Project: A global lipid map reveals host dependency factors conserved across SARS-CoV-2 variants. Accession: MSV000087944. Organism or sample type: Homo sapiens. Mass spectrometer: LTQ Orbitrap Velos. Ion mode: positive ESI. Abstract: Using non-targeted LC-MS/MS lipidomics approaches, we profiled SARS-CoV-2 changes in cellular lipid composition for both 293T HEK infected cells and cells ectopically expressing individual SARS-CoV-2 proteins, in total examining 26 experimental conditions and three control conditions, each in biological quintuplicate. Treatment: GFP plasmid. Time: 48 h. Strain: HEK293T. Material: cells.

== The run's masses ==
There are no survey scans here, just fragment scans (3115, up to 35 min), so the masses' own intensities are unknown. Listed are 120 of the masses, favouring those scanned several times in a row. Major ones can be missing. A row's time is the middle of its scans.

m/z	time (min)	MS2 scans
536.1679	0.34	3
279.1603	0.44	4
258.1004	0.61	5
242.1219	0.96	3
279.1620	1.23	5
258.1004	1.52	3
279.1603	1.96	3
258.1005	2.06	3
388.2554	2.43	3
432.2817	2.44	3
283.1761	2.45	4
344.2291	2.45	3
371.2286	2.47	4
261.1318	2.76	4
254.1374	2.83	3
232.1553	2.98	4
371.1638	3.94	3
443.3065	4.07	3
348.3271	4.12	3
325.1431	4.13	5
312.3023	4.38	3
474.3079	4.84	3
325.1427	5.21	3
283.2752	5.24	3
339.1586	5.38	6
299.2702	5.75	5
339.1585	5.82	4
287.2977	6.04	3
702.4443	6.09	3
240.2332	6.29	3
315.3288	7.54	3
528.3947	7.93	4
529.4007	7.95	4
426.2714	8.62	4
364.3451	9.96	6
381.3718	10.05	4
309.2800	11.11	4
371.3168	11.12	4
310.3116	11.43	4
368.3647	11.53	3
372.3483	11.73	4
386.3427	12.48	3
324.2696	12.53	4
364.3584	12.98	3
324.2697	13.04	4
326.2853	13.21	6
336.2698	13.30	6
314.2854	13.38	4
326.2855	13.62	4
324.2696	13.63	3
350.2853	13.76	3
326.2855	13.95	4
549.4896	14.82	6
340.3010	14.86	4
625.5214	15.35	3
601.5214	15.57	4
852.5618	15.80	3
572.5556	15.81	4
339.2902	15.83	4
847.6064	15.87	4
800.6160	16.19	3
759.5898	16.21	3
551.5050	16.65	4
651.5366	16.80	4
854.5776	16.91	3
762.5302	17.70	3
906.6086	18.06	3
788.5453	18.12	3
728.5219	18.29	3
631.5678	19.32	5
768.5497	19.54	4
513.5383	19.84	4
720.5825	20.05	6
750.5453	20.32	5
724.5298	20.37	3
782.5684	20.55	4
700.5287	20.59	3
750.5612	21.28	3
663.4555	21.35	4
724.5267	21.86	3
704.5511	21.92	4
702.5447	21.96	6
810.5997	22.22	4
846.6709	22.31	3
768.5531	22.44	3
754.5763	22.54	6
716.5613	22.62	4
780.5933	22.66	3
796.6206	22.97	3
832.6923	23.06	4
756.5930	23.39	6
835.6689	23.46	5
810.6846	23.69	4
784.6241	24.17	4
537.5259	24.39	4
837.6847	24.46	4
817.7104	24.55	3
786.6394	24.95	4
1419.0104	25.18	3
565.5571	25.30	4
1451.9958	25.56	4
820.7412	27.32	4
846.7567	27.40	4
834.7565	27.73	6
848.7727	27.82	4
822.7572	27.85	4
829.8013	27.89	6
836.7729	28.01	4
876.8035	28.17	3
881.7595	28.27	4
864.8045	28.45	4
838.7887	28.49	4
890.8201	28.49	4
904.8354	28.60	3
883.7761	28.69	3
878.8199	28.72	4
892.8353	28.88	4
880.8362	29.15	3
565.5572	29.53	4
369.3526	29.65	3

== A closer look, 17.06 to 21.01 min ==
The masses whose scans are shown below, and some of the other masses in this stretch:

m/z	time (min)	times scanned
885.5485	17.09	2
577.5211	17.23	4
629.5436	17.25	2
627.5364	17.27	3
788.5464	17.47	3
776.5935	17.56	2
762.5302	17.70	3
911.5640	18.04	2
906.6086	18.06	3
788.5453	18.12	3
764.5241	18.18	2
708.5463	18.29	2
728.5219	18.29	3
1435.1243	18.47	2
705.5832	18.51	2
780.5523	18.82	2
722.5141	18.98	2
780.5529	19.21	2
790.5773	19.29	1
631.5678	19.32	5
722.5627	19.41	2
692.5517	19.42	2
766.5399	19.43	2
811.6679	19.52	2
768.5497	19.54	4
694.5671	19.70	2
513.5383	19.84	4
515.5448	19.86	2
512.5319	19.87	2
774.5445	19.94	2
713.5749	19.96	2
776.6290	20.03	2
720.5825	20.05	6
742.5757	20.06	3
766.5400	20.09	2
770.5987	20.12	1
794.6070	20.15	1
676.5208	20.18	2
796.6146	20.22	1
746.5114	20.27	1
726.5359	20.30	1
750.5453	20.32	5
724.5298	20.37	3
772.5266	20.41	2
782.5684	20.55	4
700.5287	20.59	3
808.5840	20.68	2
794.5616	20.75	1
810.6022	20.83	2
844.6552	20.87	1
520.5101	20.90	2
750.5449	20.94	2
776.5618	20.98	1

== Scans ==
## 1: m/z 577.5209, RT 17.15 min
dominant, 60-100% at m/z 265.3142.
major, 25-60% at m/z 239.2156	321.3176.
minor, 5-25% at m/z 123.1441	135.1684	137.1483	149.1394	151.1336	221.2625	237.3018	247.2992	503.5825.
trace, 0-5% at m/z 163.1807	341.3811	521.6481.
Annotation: Ion formula probably C37H69O4+. Some main peaks are unassigned, so the spectrum may be mixed.

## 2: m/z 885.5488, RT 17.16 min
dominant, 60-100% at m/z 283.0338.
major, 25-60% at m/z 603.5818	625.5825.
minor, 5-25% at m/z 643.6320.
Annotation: Ion formula probably C45H83NaO13P+. This scan alone may not settle the call.

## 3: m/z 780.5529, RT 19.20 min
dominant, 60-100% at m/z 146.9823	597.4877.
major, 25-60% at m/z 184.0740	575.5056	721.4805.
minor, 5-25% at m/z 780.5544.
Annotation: Ion C42H80NNaO8P+, likely [M+Na]+ of C42H80NO8P; structure open. Estimated probability 0.96. Class: Glycerophospholipids.
Peaks: 780.5544 = precursor | 721.4805 = C39H71NaO8P+ | 575.5056 = C37H67O4+ | 146.9823 = C2H5NaO4P+

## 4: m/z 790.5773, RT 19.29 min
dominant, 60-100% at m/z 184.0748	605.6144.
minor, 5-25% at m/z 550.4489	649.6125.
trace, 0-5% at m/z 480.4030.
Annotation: [M+H]+ of PC O-38:7, C46H80NO7P (rule-based lipid annotation). Only the total of carbons and double bonds is known.
Peaks: 184.0748 = C5H15NO4P+

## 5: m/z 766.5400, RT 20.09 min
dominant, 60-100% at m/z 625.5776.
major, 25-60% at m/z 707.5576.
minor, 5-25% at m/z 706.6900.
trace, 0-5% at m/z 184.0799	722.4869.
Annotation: Ion formula probably C43H77NO8P+.

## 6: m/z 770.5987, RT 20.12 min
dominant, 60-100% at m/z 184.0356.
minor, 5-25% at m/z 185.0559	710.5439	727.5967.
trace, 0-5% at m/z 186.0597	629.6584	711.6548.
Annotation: Ion formula probably C44H83NO7P+. What was isolated is the M+2 isotope of that ion.

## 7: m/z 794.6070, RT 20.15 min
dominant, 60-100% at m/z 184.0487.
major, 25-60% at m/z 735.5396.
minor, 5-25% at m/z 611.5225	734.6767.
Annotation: Ion formula probably C46H85NO7P+. This scan alone may not settle the call.

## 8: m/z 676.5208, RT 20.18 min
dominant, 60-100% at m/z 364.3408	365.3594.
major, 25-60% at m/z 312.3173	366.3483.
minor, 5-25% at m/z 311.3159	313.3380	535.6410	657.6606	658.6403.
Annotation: Ion formula probably C37H73NO7P+. What was isolated is the M+2 isotope of that ion.

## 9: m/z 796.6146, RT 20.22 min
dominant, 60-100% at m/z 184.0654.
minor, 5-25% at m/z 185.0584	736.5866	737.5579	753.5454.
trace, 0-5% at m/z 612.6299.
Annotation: Ion formula probably C46H85NO7P+. What was isolated is the M+2 isotope of that ion. Estimated probability 0.62.

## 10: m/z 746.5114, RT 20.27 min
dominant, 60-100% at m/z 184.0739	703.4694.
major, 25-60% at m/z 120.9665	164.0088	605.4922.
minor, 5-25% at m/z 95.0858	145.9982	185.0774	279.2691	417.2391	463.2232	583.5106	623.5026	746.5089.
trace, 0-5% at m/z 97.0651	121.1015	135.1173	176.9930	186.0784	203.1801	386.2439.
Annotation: Ion formula probably C41H74NNaO7P+. Estimated probability 0.72.
Peaks: 746.5089 = precursor | 703.4694 = C39H69NaO7P+ | 605.4922 = C39H66NaO3+ | 583.5106 = C39H67O3+ | 463.2232 = C23H37NaO6P+ | 417.2391 = C19H39NaO6P+ | 386.2439 = C18H38NNaO4P+ | 279.2691 = C19H35O+ | 164.0088 = C2H8NNaO4P+ | 145.9982 = C2H6NNaO3P+ | 121.1015 = C9H13+ | 95.0858 = C7H11+

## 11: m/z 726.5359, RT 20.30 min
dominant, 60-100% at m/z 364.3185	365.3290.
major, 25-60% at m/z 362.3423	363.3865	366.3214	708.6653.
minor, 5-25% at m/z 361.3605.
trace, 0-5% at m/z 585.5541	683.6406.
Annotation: A weak lead: PE 36:3, C41H76NO8P, [M+H-H2O]+. What was isolated is the M+2 isotope of that ion. Estimated probability 0.58.

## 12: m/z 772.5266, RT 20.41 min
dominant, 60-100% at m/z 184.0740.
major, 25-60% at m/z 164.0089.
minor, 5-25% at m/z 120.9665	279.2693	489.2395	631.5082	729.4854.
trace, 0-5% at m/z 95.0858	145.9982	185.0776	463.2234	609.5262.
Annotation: Ion formula probably C43H76NNaO7P+. Estimated probability 0.76. Class: Glycerophospholipids.
Peaks: 729.4854 = C41H71NaO7P+ | 631.5082 = C41H68NaO3+ | 489.2395 = C25H39NaO6P+ | 279.2693 = C19H35O+ | 164.0089 = C2H8NNaO4P+ | 145.9982 = C2H6NNaO3P+

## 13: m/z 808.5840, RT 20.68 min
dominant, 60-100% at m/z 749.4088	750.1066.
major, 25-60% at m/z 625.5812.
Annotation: Ion formula C44H84NNaO8P+; adduct and structure open. This scan alone may not settle the call. Some main peaks are unassigned, so the spectrum may be mixed.

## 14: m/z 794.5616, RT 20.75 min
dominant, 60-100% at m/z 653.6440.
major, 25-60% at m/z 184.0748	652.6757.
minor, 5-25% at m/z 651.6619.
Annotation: Ion formula probably C45H79NO8P+. What was isolated is the M+2 isotope of that ion.

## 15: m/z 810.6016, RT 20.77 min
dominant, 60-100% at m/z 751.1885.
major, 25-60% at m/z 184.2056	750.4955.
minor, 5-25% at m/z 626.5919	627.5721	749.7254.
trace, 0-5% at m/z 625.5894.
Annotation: Ion formula probably C46H85NO8P+. This scan alone may not settle the call. Some main peaks are unassigned, so the spectrum may be mixed.

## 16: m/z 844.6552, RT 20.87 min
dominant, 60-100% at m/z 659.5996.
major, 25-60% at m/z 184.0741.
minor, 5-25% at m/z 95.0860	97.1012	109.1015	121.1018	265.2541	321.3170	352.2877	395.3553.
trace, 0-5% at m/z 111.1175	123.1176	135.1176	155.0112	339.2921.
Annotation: Small ions: 121.1018 C9H13+, 109.1015 C8H13+, 97.1012 C7H13+, 95.0860 C7H11+.

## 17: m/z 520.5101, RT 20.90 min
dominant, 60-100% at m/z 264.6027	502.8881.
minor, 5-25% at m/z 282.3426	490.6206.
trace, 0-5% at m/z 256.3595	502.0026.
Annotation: Ion formula probably C34H66NO2+. Some main peaks are unassigned, so the spectrum may be mixed.

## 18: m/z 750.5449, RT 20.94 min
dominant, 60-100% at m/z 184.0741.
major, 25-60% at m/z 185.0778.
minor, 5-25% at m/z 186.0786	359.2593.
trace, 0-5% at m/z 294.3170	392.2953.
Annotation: Ion formula probably C43H77NO7P+. Estimated probability 0.82.
Peaks: 392.2953 = C27H38NO+ | 359.2593 = C23H35O3+ | 294.3170 = C20H40N+ | 184.0741 = C5H15NO4P+

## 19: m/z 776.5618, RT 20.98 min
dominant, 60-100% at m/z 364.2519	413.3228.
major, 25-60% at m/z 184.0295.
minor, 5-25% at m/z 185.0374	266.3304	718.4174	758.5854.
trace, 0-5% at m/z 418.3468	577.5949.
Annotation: Ion formula probably C45H79NO7P+.

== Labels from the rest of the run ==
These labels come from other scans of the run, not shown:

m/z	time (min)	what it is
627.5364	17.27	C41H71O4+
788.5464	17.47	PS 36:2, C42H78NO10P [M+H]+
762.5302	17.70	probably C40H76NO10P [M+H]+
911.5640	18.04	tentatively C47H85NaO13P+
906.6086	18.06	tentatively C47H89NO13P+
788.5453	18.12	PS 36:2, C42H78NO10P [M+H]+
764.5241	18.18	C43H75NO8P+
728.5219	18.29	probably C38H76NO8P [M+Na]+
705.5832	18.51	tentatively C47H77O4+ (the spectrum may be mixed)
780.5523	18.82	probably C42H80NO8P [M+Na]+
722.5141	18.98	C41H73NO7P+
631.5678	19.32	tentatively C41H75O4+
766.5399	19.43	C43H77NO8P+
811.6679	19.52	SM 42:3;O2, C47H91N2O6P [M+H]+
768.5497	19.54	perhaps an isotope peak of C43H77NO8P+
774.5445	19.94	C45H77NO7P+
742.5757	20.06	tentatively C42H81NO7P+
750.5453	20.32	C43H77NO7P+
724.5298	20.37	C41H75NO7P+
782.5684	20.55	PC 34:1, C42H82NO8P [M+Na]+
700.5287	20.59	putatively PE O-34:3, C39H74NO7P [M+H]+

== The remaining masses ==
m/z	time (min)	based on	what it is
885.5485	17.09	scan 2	tentatively C45H83NaO13P+
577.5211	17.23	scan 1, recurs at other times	tentatively C37H69O4+ (the spectrum may be mixed) (perhaps background, or a peak's tail)
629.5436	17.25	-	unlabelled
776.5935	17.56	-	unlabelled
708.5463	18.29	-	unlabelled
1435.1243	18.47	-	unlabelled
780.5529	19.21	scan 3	probably C42H80NO8P [M+Na]+
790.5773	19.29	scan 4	PC O-38:7, C46H80NO7P [M+H]+
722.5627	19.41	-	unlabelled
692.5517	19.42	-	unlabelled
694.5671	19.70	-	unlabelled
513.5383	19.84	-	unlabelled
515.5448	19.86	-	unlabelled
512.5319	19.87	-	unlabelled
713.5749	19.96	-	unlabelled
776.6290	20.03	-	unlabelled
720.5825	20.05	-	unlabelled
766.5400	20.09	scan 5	tentatively C43H77NO8P+
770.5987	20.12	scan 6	perhaps an isotope peak of C44H83NO7P+
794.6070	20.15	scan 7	tentatively C46H85NO7P+
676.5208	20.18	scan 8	perhaps an isotope peak of C37H73NO7P+
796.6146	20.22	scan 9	perhaps an isotope peak of C46H85NO7P+
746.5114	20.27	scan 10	tentatively C41H74NNaO7P+
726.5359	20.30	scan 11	perhaps an isotope peak of C41H75NO7P+
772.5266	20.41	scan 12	tentatively C43H76NNaO7P+
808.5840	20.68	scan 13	probably C44H84NNaO8P+ (the spectrum may be mixed)
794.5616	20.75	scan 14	perhaps an isotope peak of C45H79NO8P+
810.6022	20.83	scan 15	tentatively C46H85NO8P+ (the spectrum may be mixed)
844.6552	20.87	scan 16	unlabelled
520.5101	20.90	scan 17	tentatively C34H66NO2+ (the spectrum may be mixed)
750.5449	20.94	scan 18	tentatively C43H77NO7P+
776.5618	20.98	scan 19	tentatively C45H79NO7P+